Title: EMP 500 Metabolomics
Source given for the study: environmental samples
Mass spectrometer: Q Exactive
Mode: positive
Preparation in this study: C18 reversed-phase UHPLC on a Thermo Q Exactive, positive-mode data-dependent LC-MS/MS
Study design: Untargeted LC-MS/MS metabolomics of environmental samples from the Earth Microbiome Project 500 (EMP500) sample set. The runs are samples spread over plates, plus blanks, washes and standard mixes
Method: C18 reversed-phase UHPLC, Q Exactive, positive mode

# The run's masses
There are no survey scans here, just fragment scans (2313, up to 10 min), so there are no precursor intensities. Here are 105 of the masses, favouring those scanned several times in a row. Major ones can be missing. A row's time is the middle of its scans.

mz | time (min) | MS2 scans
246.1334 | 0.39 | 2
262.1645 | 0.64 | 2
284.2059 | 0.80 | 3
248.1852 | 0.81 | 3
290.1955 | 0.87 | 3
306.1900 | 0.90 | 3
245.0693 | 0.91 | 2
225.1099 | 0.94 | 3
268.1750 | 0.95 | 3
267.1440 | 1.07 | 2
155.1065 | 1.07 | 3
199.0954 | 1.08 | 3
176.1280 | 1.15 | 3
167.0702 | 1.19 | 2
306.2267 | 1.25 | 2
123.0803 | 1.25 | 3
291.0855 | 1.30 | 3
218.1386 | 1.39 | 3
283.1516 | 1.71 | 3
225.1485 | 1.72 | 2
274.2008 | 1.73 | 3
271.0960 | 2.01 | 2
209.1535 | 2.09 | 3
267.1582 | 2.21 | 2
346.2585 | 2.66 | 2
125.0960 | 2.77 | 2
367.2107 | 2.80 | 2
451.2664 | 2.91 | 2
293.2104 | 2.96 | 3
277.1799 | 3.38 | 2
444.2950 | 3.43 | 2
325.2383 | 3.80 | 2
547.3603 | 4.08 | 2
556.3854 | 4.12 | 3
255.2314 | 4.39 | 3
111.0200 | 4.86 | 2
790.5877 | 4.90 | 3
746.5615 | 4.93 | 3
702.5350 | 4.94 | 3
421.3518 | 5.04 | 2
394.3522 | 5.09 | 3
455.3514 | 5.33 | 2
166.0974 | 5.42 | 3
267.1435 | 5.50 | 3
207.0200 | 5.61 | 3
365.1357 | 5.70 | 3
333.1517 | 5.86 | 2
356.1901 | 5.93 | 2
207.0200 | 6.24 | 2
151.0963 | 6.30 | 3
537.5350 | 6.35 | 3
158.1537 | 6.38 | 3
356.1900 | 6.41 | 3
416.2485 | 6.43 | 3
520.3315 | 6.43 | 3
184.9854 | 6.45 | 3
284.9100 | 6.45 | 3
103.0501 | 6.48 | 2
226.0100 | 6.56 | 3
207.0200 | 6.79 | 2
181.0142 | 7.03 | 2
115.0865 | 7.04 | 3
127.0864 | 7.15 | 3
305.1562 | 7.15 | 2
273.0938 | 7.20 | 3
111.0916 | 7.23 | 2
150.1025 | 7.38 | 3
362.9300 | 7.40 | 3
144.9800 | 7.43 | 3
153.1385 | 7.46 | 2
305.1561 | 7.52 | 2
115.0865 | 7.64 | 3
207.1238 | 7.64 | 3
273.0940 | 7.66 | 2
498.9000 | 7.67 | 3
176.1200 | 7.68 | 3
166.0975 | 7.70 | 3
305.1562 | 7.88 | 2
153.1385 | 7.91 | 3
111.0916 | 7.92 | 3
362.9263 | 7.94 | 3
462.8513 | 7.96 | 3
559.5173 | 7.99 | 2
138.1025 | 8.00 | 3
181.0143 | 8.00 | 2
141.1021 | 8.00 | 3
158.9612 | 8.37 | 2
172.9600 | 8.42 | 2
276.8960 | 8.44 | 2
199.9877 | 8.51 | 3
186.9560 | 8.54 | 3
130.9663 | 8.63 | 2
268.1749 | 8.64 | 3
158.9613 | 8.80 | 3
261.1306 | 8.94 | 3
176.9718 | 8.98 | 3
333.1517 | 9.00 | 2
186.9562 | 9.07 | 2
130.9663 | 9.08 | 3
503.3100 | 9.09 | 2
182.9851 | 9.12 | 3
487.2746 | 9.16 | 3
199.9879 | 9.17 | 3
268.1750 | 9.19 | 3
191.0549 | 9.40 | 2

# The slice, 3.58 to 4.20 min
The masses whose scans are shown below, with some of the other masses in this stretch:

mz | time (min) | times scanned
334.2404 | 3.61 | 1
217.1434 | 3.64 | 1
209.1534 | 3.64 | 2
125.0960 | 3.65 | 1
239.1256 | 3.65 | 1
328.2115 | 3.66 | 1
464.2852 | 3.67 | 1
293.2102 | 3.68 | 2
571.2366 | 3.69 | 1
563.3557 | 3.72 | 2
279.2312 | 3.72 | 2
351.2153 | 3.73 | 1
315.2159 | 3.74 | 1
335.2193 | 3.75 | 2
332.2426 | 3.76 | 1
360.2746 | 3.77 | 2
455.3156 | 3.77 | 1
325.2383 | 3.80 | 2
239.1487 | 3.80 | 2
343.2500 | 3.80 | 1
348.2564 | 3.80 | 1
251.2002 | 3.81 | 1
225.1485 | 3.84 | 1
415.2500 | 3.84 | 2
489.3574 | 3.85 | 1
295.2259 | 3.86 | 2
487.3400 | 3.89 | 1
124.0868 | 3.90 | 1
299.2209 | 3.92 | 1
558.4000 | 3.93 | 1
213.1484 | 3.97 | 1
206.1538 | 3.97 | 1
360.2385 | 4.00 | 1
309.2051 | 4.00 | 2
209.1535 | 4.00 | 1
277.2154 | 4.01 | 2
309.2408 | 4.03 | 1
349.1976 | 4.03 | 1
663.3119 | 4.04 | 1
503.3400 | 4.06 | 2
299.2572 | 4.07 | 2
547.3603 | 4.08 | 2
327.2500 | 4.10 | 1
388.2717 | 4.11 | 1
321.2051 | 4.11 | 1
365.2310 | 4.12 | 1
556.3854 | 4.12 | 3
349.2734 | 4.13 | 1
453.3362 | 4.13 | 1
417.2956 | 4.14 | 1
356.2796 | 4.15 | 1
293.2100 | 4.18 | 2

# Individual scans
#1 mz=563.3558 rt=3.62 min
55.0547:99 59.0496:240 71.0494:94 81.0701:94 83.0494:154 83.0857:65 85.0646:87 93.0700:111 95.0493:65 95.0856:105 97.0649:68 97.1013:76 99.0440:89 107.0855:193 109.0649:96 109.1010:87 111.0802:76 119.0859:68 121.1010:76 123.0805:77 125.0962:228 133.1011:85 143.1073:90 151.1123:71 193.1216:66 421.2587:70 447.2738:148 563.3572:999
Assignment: Tentative composition C30H52NaO8+. This spectrum alone may not be enough to confirm it. (p = 0.52).
Peak assignments: m/z 55.0547 C4H7+ | m/z 59.0496 C3H7O+ | m/z 71.0494 C4H7O+ | m/z 81.0701 C6H9+ | m/z 83.0494 C5H7O+ | m/z 83.0857 C6H11+ | m/z 85.0646 C5H9O+ | m/z 93.0700 C7H9+ | m/z 95.0493 C6H7O+ | m/z 95.0856 C7H11+ | m/z 97.0649 C6H9O+ | m/z 97.1013 C7H13+ | m/z 99.0440 C5H7O2+ | m/z 107.0855 C8H11+ | m/z 109.0649 C7H9O+ | m/z 109.1010 C8H13+ | m/z 111.0802 C7H11O+ | m/z 119.0859 C9H11+ | m/z 121.1010 C9H13+ | m/z 123.0805 C8H11O+ | m/z 125.0962 C8H13O+ | m/z 133.1011 C10H13+ | m/z 143.1073 C8H15O2+ | m/z 151.1123 C10H15O+ | m/z 193.1216 C12H17O2+ | m/z 421.2587 C24H37O6+ | m/z 447.2738 C24H40NaO6+ | m/z 563.3572 precursor

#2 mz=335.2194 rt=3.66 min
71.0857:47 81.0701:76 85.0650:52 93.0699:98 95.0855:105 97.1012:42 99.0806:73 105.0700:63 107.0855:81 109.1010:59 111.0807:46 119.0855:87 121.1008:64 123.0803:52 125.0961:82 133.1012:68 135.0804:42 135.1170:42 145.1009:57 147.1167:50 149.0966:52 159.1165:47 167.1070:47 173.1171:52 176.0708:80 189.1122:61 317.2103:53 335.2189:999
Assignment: Tentative composition C18H32NaO4+. (p = 0.56).
Peak assignments: m/z 71.0857 C5H11+ | m/z 81.0701 C6H9+ | m/z 85.0650 C5H9O+ | m/z 93.0699 C7H9+ | m/z 95.0855 C7H11+ | m/z 97.1012 C7H13+ | m/z 99.0806 C6H11O+ | m/z 105.0700 C8H9+ | m/z 107.0855 C8H11+ | m/z 109.1010 C8H13+ | m/z 111.0807 C7H11O+ | m/z 119.0855 C9H11+ | m/z 121.1008 C9H13+ | m/z 123.0803 C8H11O+ | m/z 125.0961 C8H13O+ | m/z 133.1012 C10H13+ | m/z 135.0804 C9H11O+ | m/z 135.1170 C10H15+ | m/z 145.1009 C11H13+ | m/z 147.1167 C11H15+ | m/z 149.0966 C10H13O+ | m/z 159.1165 C12H15+ | m/z 167.1070 C10H15O2+ | m/z 173.1171 C9H17O3+ | m/z 189.1122 C9H17O4+ | m/z 317.2103 C18H30NaO3+ (H2O lost) | m/z 335.2189 precursor

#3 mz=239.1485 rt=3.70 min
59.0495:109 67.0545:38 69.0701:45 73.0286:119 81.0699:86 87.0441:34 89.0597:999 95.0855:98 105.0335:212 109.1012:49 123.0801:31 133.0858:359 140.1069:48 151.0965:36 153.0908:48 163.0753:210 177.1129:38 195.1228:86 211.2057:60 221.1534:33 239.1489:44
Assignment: [M+H]+ of C10H22O6; best candidate, uncertain: pentaethylene glycol, OCCOCCOCCOCCOCCO. (p = 0.64). Likely class: Organooxygen compounds.
Peak assignments: m/z 59.0495 C3H7O+ | m/z 69.0701 C5H9+ | m/z 73.0286 C3H5O2+ | m/z 81.0699 C6H9+ | m/z 89.0597 C4H9O2+ | m/z 95.0855 C7H11+ | m/z 105.0335 C7H5O+ | m/z 109.1012 C8H13+ | m/z 133.0858 C6H13O3+ | m/z 153.0908 C9H13O2+ | m/z 195.1228 C8H19O5+ (C2H4O lost) | m/z 239.1489 precursor
Candidates for C10H22O6 [M+H]+, with the chance of each: pentaethylene glycol, OCCOCCOCCOCCOCCO, p=0.64 | other, p=0.36

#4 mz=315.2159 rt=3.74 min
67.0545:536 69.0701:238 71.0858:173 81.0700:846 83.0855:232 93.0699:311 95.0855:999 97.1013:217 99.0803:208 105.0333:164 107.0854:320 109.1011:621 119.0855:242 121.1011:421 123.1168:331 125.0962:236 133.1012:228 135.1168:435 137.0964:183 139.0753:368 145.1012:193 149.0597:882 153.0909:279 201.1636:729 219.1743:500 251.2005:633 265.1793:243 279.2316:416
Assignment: Ion C17H31O5+, likely [M+H]+ of C17H30O5; structure open. (p = 0.95).
Peak assignments: m/z 67.0545 C5H7+ | m/z 69.0701 C5H9+ | m/z 71.0858 C5H11+ | m/z 81.0700 C6H9+ | m/z 83.0855 C6H11+ | m/z 93.0699 C7H9+ | m/z 95.0855 C7H11+ | m/z 97.1013 C7H13+ | m/z 99.0803 C6H11O+ | m/z 105.0333 C7H5O+ | m/z 107.0854 C8H11+ | m/z 109.1011 C8H13+ | m/z 119.0855 C9H11+ | m/z 121.1011 C9H13+ | m/z 123.1168 C9H15+ | m/z 125.0962 C8H13O+ | m/z 133.1012 C10H13+ | m/z 135.1168 C10H15+ | m/z 137.0964 C9H13O+ | m/z 139.0753 C8H11O2+ | m/z 145.1012 C11H13+ | m/z 149.0597 C9H9O2+ | m/z 153.0909 C9H13O2+ | m/z 201.1636 C15H21+ | m/z 219.1743 C15H23O+ | m/z 251.2005 C16H27O2+ (CH2O2 + H2O lost) | m/z 265.1793 C16H25O3+

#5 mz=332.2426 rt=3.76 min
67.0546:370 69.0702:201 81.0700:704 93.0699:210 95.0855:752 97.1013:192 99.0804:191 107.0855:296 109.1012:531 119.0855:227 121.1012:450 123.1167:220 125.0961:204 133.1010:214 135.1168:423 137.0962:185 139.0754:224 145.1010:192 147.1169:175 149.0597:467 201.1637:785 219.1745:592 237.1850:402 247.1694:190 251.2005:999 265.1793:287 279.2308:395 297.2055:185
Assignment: Elutes with scan 4, and together they fit one molecule, C17H30O5, as [M+H]+ there and [M+NH4]+ here. [M+NH4]+ of C17H30O5; a weak lead is 6-oxoheptadecanedioic acid, O=C(O)CCCCCCCCCCC(=O)CCCCC(=O)O or something close to it. (p = 0.67).
Peak assignments: m/z 67.0546 C5H7+ | m/z 69.0702 C5H9+ | m/z 81.0700 C6H9+ | m/z 93.0699 C7H9+ | m/z 95.0855 C7H11+ | m/z 97.1013 C7H13+ | m/z 99.0804 C6H11O+ | m/z 107.0855 C8H11+ | m/z 109.1012 C8H13+ | m/z 119.0855 C9H11+ | m/z 121.1012 C9H13+ | m/z 123.1167 C9H15+ | m/z 125.0961 C8H13O+ | m/z 133.1010 C10H13+ | m/z 135.1168 C10H15+ | m/z 137.0962 C9H13O+ | m/z 139.0754 C8H11O2+ | m/z 145.1010 C11H13+ | m/z 147.1169 C11H15+ | m/z 149.0597 C9H9O2+ | m/z 201.1637 C15H21+ | m/z 219.1745 C15H23O+ | m/z 237.1850 C15H25O2+ | m/z 247.1694 C16H23O2+ | m/z 251.2005 C16H27O2+ | m/z 265.1793 C16H25O3+ | m/z 297.2055 C17H29O4+ (H2O + NH3 lost)

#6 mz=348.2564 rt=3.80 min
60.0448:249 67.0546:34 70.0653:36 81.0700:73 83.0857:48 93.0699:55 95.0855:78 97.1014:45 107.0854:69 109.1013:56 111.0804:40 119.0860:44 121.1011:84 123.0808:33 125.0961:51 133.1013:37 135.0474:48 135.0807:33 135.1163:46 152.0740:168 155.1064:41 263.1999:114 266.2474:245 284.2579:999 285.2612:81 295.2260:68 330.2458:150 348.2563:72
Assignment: Ion C18H38NO3S+, likely [M+H]+ of C18H37NO3S; structure open. (p = 0.83).
Peak assignments: m/z 60.0448 C2H6NO+ | m/z 81.0700 C6H9+ | m/z 83.0857 C6H11+ | m/z 93.0699 C7H9+ | m/z 95.0855 C7H11+ | m/z 97.1014 C7H13+ | m/z 107.0854 C8H11+ | m/z 109.1013 C8H13+ | m/z 119.0860 C9H11+ | m/z 121.1011 C9H13+ | m/z 125.0961 C8H13O+ | m/z 135.0474 C5H11O2S+ | m/z 135.1163 C10H15+ | m/z 152.0740 C5H14NO2S+ | m/z 155.1064 C9H15O2+ | m/z 266.2474 C17H32NO+ | m/z 284.2579 C17H34NO2+ (CH4OS lost) | m/z 330.2458 C18H36NO2S+ (H2O lost) | m/z 348.2563 precursor

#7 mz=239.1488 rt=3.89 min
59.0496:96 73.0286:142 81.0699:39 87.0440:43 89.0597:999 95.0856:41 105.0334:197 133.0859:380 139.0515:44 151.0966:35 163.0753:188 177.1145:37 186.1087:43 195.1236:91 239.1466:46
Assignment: [M+H]+ of C10H22O6; best candidate, uncertain: pentaethylene glycol, OCCOCCOCCOCCOCCO. (p = 0.65). Likely class: Organooxygen compounds.
Peak assignments: m/z 59.0496 C3H7O+ | m/z 73.0286 C3H5O2+ | m/z 87.0440 C4H7O2+ | m/z 89.0597 C4H9O2+ | m/z 95.0856 C7H11+ | m/z 105.0334 C7H5O+ | m/z 133.0859 C6H13O3+ | m/z 195.1236 C8H19O5+ (C2H4O lost) | m/z 239.1466 precursor
Candidates for C10H22O6 [M+H]+, with the chance of each: pentaethylene glycol, OCCOCCOCCOCCOCCO, p=0.65 | other, p=0.35

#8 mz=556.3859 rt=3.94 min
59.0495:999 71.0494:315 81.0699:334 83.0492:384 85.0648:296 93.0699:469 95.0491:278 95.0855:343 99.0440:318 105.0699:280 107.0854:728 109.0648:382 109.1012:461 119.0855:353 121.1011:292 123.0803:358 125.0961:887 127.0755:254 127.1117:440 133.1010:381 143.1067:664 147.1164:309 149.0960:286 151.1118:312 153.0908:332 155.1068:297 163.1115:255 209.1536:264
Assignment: Tentative formulas, best first: C30H54NO8+ 0.21. Fragments with one fitting formula: 155.1068 C9H15O2+, 151.1118 C10H15O+, 149.0960 C10H13O+, 147.1164 C11H15+, 143.1067 C8H15O2+, 133.1010 C10H13+, 127.1117 C8H15O+, 127.0755 C7H11O2+, 125.0961 C8H13O+, 121.1011 C9H13+, 119.0855 C9H11+, 109.1012 C8H13+, 109.0648 C7H9O+, 107.0854 C8H11+, 105.0699 C8H9+, 99.0440 C5H7O2+, 95.0855 C7H11+, 95.0491 C6H7O+, 93.0699 C7H9+, 85.0648 C5H9O+, 83.0492 C5H7O+, 81.0699 C6H9+, 71.0494 C4H7O+, 59.0495 C3H7O+.

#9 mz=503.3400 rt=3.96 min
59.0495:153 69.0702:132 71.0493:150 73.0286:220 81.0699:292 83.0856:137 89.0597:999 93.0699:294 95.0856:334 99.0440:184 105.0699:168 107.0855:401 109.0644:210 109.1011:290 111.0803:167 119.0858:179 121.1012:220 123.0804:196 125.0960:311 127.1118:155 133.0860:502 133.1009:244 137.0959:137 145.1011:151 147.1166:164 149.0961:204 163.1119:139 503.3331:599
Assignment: Tentative formulas, best first: C27H51O6S+ 0.35. Fragments with one fitting formula: 163.1119 C11H15O+, 149.0961 C10H13O+, 147.1166 C11H15+, 145.1011 C11H13+, 133.1009 C10H13+, 133.0860 C6H13O3+, 127.1118 C8H15O+, 125.0960 C8H13O+, 123.0804 C8H11O+, 121.1012 C9H13+, 119.0858 C9H11+, 109.1011 C8H13+, 107.0855 C8H11+, 105.0699 C8H9+, 99.0440 C5H7O2+, 95.0856 C7H11+, 93.0699 C7H9+, 89.0597 C4H9O2+, 83.0856 C6H11+, 81.0699 C6H9+, 73.0286 C3H5O2+, 71.0493 C4H7O+, 69.0702 C5H9+, 59.0495 C3H7O+. Possible markers: 133.0860 (polyethylene glycol unit), 89.0597 (polyethylene glycol unit).

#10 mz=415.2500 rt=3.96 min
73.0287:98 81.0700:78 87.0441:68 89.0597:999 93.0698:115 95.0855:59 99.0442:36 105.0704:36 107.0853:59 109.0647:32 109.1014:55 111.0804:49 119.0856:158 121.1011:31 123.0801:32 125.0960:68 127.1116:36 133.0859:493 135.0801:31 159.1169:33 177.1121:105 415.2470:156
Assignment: Tentative formulas, best first: C22H39O5S+ 0.73. If C22H39O5S+: assigned ions: 125.0960 C8H13O+, 119.0856 C9H11+, 111.0804 C7H11O+, 109.1014 C8H13+, 107.0853 C8H11+, 95.0855 C7H11+, 93.0698 C7H9+, 87.0441 C4H7O2+, 81.0700 C6H9+, 73.0287 C3H5O2+.

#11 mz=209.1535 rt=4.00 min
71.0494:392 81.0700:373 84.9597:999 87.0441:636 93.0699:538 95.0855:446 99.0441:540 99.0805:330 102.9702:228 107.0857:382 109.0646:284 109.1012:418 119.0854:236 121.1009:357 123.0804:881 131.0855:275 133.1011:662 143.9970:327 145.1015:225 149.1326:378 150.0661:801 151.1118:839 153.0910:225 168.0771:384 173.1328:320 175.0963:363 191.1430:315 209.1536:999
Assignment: Ion C13H21O2+, likely [M+H]+ of C13H20O2; structure open. (p = 0.77).
Peak assignments: m/z 71.0494 C4H7O+ | m/z 81.0700 C6H9+ | m/z 87.0441 C4H7O2+ | m/z 93.0699 C7H9+ | m/z 95.0855 C7H11+ | m/z 99.0441 C5H7O2+ | m/z 99.0805 C6H11O+ | m/z 107.0857 C8H11+ | m/z 109.0646 C7H9O+ | m/z 109.1012 C8H13+ | m/z 119.0854 C9H11+ (C4H10O2 lost) | m/z 121.1009 C9H13+ (C4H8O2 lost) | m/z 123.0804 C8H11O+ (C5H10O lost) | m/z 131.0855 C10H11+ | m/z 133.1011 C10H13+ (C3H8O2 lost) | m/z 145.1015 C11H13+ | m/z 149.1326 C11H17+ (C2H4O2 lost) | m/z 151.1118 C10H15O+ (C3H6O lost) | m/z 153.0910 C9H13O2+ (C4H8 lost) | m/z 173.1328 C13H17+ (2 H2O lost) | m/z 191.1430 C13H19O+ (H2O lost) | m/z 209.1536 precursor
Candidates for C13H20O2 [M+H]+, with the chance of each: CC(=O)C=CC12OC1(C)CCCC2(C)C, p=0.07 | CC(=O)C=CC1C(C)=CC(O)CC1(C)C, p=0.06 | other, p=0.87

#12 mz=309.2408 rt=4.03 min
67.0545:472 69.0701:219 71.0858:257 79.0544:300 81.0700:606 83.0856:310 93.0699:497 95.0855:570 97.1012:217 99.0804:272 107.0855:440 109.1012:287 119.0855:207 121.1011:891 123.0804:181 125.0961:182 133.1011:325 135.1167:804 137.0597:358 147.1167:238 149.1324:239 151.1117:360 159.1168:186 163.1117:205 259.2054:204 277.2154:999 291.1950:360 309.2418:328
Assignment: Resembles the [M+H]+ spectrum of FA 18:3;O (m/z 295.2268); the precursor differs by +CH2. Ion C19H33O3+, neutral C19H32O3. The formula is firmer than the structure.
Peak assignments: m/z 67.0545 C5H7+ | m/z 69.0701 C5H9+ | m/z 71.0858 C5H11+ | m/z 79.0544 C6H7+ | m/z 81.0700 C6H9+ | m/z 83.0856 C6H11+ | m/z 93.0699 C7H9+ | m/z 95.0855 C7H11+ | m/z 97.1012 C7H13+ | m/z 99.0804 C6H11O+ | m/z 107.0855 C8H11+ | m/z 109.1012 C8H13+ | m/z 119.0855 C9H11+ | m/z 121.1011 C9H13+ | m/z 123.0804 C8H11O+ | m/z 125.0961 C8H13O+ | m/z 133.1011 C10H13+ | m/z 135.1167 C10H15+ | m/z 147.1167 C11H15+ | m/z 149.1324 C11H17+ | m/z 151.1117 C10H15O+ | m/z 159.1168 C12H15+ | m/z 163.1117 C11H15O+ | m/z 277.2154 C18H29O2+ (CH4O lost) | m/z 309.2418 precursor

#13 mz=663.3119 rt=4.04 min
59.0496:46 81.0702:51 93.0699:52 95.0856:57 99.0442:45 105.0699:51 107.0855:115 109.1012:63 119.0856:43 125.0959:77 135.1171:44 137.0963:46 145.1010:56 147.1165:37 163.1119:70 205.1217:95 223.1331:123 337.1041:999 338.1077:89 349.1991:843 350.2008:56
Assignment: Tentative formulas, best first: C36H48NaO10+ 0.17. Fragments with one fitting formula: 163.1119 C11H15O+, 145.1010 C11H13+, 109.1012 C8H13+, 107.0855 C8H11+, 105.0699 C8H9+, 95.0856 C7H11+, 93.0699 C7H9+, 81.0702 C6H9+.

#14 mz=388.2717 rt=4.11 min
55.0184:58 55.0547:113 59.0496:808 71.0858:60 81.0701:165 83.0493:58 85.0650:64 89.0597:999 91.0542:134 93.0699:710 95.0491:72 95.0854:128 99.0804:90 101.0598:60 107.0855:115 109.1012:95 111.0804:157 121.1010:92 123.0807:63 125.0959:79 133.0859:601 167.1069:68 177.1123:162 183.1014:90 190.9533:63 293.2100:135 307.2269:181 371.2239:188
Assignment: Fragments with one fitting formula: 133.0859 C6H13O3+, 123.0807 C8H11O+, 121.1010 C9H13+, 111.0804 C7H11O+, 109.1012 C8H13+, 107.0855 C8H11+, 101.0598 C5H9O2+, 99.0804 C6H11O+, 95.0854 C7H11+, 95.0491 C6H7O+, 93.0699 C7H9+, 91.0542 C7H7+, 89.0597 C4H9O2+, 85.0650 C5H9O+, 83.0493 C5H7O+, 81.0701 C6H9+, 71.0858 C5H11+, 59.0496 C3H7O+, 55.0547 C4H7+, 55.0184 C3H3O+. Possible markers: 133.0859 (polyethylene glycol unit), 89.0597 (polyethylene glycol unit).

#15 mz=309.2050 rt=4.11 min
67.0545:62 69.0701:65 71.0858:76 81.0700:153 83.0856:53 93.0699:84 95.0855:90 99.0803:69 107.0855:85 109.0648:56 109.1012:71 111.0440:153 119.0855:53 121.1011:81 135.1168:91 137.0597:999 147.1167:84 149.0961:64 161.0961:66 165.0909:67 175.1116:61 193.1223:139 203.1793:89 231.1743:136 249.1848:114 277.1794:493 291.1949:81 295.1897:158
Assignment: Ion formula C18H29O4+; adduct and structure open. (p = 0.98).
Peak assignments: m/z 67.0545 C5H7+ | m/z 69.0701 C5H9+ | m/z 71.0858 C5H11+ | m/z 81.0700 C6H9+ | m/z 83.0856 C6H11+ | m/z 93.0699 C7H9+ | m/z 95.0855 C7H11+ | m/z 99.0803 C6H11O+ | m/z 107.0855 C8H11+ | m/z 109.0648 C7H9O+ | m/z 109.1012 C8H13+ | m/z 111.0440 C6H7O2+ | m/z 119.0855 C9H11+ | m/z 121.1011 C9H13+ | m/z 135.1168 C10H15+ | m/z 137.0597 C8H9O2+ | m/z 147.1167 C11H15+ | m/z 149.0961 C10H13O+ | m/z 161.0961 C11H13O+ | m/z 165.0909 C10H13O2+ | m/z 175.1116 C12H15O+ | m/z 193.1223 C12H17O2+ | m/z 203.1793 C15H23+ | m/z 231.1743 C16H23O+ (C2H6O3 lost) | m/z 249.1848 C16H25O2+ (C2H4O2 lost) | m/z 277.1794 C17H25O3+ (CH4O lost) | m/z 291.1949 C18H27O3+ (H2O lost) | m/z 295.1897 C17H27O4+ (CH2 lost)

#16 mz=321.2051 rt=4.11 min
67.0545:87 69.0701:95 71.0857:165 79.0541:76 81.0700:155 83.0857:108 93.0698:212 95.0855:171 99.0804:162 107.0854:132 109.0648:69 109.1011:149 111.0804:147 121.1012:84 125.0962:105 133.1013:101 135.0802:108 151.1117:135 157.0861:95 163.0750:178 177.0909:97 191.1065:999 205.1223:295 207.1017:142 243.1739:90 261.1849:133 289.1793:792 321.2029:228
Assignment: Ion formula C19H29O4+; adduct and structure open. (p = 0.99).
Peak assignments: m/z 67.0545 C5H7+ | m/z 69.0701 C5H9+ | m/z 71.0857 C5H11+ | m/z 79.0541 C6H7+ | m/z 81.0700 C6H9+ | m/z 83.0857 C6H11+ | m/z 93.0698 C7H9+ | m/z 95.0855 C7H11+ | m/z 99.0804 C6H11O+ | m/z 107.0854 C8H11+ | m/z 109.0648 C7H9O+ | m/z 109.1011 C8H13+ | m/z 111.0804 C7H11O+ | m/z 121.1012 C9H13+ | m/z 125.0962 C8H13O+ | m/z 133.1013 C10H13+ | m/z 135.0802 C9H11O+ | m/z 151.1117 C10H15O+ | m/z 157.0861 C8H13O3+ | m/z 163.0750 C10H11O2+ | m/z 177.0909 C11H13O2+ | m/z 191.1065 C12H15O2+ | m/z 205.1223 C13H17O2+ | m/z 207.1017 C12H15O3+ | m/z 243.1739 C17H23O+ (C2H6O3 lost) | m/z 261.1849 C17H25O2+ (C2H4O2 lost) | m/z 289.1793 C18H25O3+ (CH4O lost) | m/z 321.2029 precursor

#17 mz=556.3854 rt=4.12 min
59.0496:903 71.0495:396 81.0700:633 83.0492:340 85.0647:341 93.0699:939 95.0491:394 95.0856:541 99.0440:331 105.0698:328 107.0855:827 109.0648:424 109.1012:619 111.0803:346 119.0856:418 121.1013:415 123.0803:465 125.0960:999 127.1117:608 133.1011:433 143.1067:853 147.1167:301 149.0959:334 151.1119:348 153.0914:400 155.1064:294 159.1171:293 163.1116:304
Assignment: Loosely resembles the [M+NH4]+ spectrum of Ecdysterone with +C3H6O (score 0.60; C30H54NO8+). Tentative formulas, best first: C30H54NO8+ 0.41. Fragments with one fitting formula: 159.1171 C12H15+, 153.0914 C9H13O2+, 151.1119 C10H15O+, 147.1167 C11H15+, 143.1067 C8H15O2+, 133.1011 C10H13+, 127.1117 C8H15O+, 125.0960 C8H13O+, 123.0803 C8H11O+, 121.1013 C9H13+, 119.0856 C9H11+, 109.1012 C8H13+, 109.0648 C7H9O+, 107.0855 C8H11+, 105.0698 C8H9+, 99.0440 C5H7O2+, 95.0856 C7H11+, 95.0491 C6H7O+, 93.0699 C7H9+, 85.0647 C5H9O+, 83.0492 C5H7O+, 81.0700 C6H9+, 71.0495 C4H7O+, 59.0496 C3H7O+.

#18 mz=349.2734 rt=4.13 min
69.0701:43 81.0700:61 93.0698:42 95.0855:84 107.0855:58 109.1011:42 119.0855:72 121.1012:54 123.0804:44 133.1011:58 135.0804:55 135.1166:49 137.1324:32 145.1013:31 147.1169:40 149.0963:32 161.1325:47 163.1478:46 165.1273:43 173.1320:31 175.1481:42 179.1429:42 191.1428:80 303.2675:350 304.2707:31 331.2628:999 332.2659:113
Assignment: Level 3: related to the [M+H-H2O]+ ion of Prostaglandin A1, CCCCCC(O)C=CC1C=CC(=O)C1CCCCCCC(=O)O, with +C2H6 (+30.0470 Da). That gives C22H37O3+. The link is tentative.
Peak assignments: m/z 69.0701 C5H9+ | m/z 81.0700 C6H9+ | m/z 93.0698 C7H9+ | m/z 95.0855 C7H11+ | m/z 107.0855 C8H11+ | m/z 109.1011 C8H13+ | m/z 119.0855 C9H11+ | m/z 121.1012 C9H13+ | m/z 123.0804 C8H11O+ | m/z 133.1011 C10H13+ | m/z 135.0804 C9H11O+ | m/z 135.1166 C10H15+ | m/z 137.1324 C10H17+ | m/z 145.1013 C11H13+ | m/z 147.1169 C11H15+ | m/z 161.1325 C12H17+ | m/z 163.1478 C12H19+ | m/z 165.1273 C11H17O+ | m/z 173.1320 C13H17+ | m/z 175.1481 C13H19+ | m/z 191.1428 C13H19O+ | m/z 303.2675 C21H35O+ (CH2O2 lost) | m/z 331.2628 C22H35O2+ (H2O lost)

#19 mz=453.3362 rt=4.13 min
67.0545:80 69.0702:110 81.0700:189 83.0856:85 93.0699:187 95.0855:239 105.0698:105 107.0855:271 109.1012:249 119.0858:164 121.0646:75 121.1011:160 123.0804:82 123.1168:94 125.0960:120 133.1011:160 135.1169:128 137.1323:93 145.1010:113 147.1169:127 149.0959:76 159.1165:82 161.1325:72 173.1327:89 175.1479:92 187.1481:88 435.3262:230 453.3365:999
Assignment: Ion formula C30H45O3+; adduct and structure open. (p = 1.00).
Peak assignments: m/z 67.0545 C5H7+ | m/z 69.0702 C5H9+ | m/z 81.0700 C6H9+ | m/z 83.0856 C6H11+ | m/z 93.0699 C7H9+ | m/z 95.0855 C7H11+ | m/z 105.0698 C8H9+ | m/z 107.0855 C8H11+ | m/z 109.1012 C8H13+ | m/z 119.0858 C9H11+ | m/z 121.0646 C8H9O+ | m/z 121.1011 C9H13+ | m/z 123.0804 C8H11O+ | m/z 123.1168 C9H15+ | m/z 125.0960 C8H13O+ | m/z 133.1011 C10H13+ | m/z 135.1169 C10H15+ | m/z 137.1323 C10H17+ | m/z 145.1010 C11H13+ | m/z 147.1169 C11H15+ | m/z 149.0959 C10H13O+ | m/z 159.1165 C12H15+ | m/z 161.1325 C12H17+ | m/z 173.1327 C13H17+ | m/z 175.1479 C13H19+ | m/z 187.1481 C14H19+ | m/z 435.3262 C30H43O2+ (H2O lost) | m/z 453.3365 precursor

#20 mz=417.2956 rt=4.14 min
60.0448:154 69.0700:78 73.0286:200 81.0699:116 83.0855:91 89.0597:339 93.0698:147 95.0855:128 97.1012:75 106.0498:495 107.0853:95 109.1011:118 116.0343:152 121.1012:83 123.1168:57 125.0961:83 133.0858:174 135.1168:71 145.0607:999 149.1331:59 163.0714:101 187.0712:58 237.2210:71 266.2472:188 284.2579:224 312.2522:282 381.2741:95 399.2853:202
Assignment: Ion C21H41N2O6+, likely [M+H]+ of C21H40N2O6; structure open. (p = 0.95). Likely class: Carboxylic acids and derivatives.
Peak assignments: m/z 60.0448 C2H6NO+ | m/z 69.0700 C5H9+ | m/z 73.0286 C3H5O2+ | m/z 81.0699 C6H9+ | m/z 83.0855 C6H11+ | m/z 93.0698 C7H9+ | m/z 95.0855 C7H11+ | m/z 97.1012 C7H13+ | m/z 106.0498 C3H8NO3+ | m/z 107.0853 C8H11+ | m/z 109.1011 C8H13+ | m/z 116.0343 C4H6NO3+ | m/z 121.1012 C9H13+ | m/z 123.1168 C9H15+ | m/z 125.0961 C8H13O+ | m/z 135.1168 C10H15+ | m/z 145.0607 C5H9N2O3+ | m/z 149.1331 C11H17+ | m/z 163.0714 C5H11N2O4+ | m/z 187.0712 C7H11N2O4+ | m/z 237.2210 C16H29O+ | m/z 266.2472 C17H32NO+ | m/z 284.2579 C17H34NO2+ | m/z 312.2522 C18H34NO3+ | m/z 381.2741 C21H37N2O4+ (2 H2O lost) | m/z 399.2853 C21H39N2O5+ (H2O lost)
Candidates for C21H40N2O6 [M+H]+, with the chance of each: CCCCCCCCCCCCCC(O)CC(=O)NCC(=O)NC(CO)C(=O)O (in silico), p=0.15 | CC(C)CCCCCCCCCCC(O)CC(=O)NCC(=O)NC(CO)C(=O)O (in silico), p=0.06 | other, p=0.79

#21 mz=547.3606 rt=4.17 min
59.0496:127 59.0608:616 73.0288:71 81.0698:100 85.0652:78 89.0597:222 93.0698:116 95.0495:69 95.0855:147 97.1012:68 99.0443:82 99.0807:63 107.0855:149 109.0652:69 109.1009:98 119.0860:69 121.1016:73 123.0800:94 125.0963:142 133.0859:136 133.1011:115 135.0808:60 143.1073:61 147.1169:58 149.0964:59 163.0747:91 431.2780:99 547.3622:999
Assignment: Fragments with one fitting formula: 149.0964 C10H13O+, 147.1169 C11H15+, 143.1073 C8H15O2+, 135.0808 C9H11O+, 133.1011 C10H13+, 133.0859 C6H13O3+, 125.0963 C8H13O+, 121.1016 C9H13+, 119.0860 C9H11+, 109.1009 C8H13+, 109.0652 C7H9O+, 107.0855 C8H11+, 99.0807 C6H11O+, 99.0443 C5H7O2+, 97.1012 C7H13+, 95.0855 C7H11+, 95.0495 C6H7O+, 93.0698 C7H9+, 89.0597 C4H9O2+, 85.0652 C5H9O+, 81.0698 C6H9+, 73.0288 C3H5O2+, 59.0608 C2H7N2+, 59.0496 C3H7O+. Possible markers: 133.0859 (polyethylene glycol unit), 89.0597 (polyethylene glycol unit).

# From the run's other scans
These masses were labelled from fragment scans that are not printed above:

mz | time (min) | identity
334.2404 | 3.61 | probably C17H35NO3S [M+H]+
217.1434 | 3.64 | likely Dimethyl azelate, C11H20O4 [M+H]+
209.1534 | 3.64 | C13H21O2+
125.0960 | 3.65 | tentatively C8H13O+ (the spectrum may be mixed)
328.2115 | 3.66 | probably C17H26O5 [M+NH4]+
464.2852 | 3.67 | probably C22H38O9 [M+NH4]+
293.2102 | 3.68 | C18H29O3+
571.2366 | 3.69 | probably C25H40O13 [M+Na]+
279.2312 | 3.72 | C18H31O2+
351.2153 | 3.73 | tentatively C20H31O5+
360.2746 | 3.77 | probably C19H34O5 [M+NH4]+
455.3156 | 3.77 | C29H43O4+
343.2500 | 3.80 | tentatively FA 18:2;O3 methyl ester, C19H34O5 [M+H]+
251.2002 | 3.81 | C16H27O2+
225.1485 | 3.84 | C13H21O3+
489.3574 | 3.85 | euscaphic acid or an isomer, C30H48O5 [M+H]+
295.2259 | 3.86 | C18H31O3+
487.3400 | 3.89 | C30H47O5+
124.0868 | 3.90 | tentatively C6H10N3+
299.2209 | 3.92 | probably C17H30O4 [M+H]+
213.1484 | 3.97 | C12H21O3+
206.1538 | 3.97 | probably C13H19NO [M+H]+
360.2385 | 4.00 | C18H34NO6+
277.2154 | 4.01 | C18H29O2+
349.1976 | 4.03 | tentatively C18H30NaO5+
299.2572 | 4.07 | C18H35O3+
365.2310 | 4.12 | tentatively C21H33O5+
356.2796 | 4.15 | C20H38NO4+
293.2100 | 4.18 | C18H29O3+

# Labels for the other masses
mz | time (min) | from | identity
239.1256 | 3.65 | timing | probably [M+Na]+ of the molecule that gives 217.1434 (likely Dimethyl azelate)
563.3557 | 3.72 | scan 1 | tentatively C30H52NaO8+
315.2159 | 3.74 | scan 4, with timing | probably [M+H]+ of the molecule that gives 332.2426 (tentatively 6-oxoheptadecanedioic acid or an isomer)
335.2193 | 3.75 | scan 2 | tentatively C18H32NaO4+
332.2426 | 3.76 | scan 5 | tentatively 6-oxoheptadecanedioic acid or an isomer, C17H30O5 [M+NH4]+
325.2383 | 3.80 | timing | probably [M+H-H2O]+ of the molecule that gives 343.2500 (tentatively FA 18:2;O3 methyl ester)
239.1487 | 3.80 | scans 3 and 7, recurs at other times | tentatively pentaethylene glycol, C10H22O6 [M+H]+, usually a lab contaminant (perhaps background, or a peak's tail)
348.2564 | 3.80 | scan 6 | probably C18H37NO3S [M+H]+
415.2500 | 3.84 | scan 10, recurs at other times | unknown (perhaps background, or a peak's tail)
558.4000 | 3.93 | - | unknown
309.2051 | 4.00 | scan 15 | C18H29O4+
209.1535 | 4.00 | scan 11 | probably C13H20O2 [M+H]+
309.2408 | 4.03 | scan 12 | probably C19H32O3 [M+H]+
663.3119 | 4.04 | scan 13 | unknown
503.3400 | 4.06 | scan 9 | unknown
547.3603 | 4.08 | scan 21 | unknown
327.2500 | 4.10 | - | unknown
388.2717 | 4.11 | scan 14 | unknown
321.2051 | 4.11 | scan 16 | C19H29O4+
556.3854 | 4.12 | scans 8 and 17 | unknown
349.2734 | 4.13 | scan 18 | C22H37O3+
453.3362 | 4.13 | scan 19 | C30H45O3+
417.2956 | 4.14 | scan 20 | probably C21H40N2O6 [M+H]+

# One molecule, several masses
- At 3.64 min, 2 masses probably come from one molecule, likely Dimethyl azelate (C11H20O4): 217.1434 [M+H]+ and 239.1256 [M+Na]+.
- At 3.76 min, 2 masses probably come from one molecule, tentatively 6-oxoheptadecanedioic acid or an isomer (C17H30O5): 332.2426 [M+NH4]+ and 315.2159 [M+H]+.
- At 3.80 min, 2 masses probably come from one molecule, tentatively FA 18:2;O3 methyl ester (C19H34O5): 343.2500 [M+H]+ and 325.2383 [M+H-H2O]+.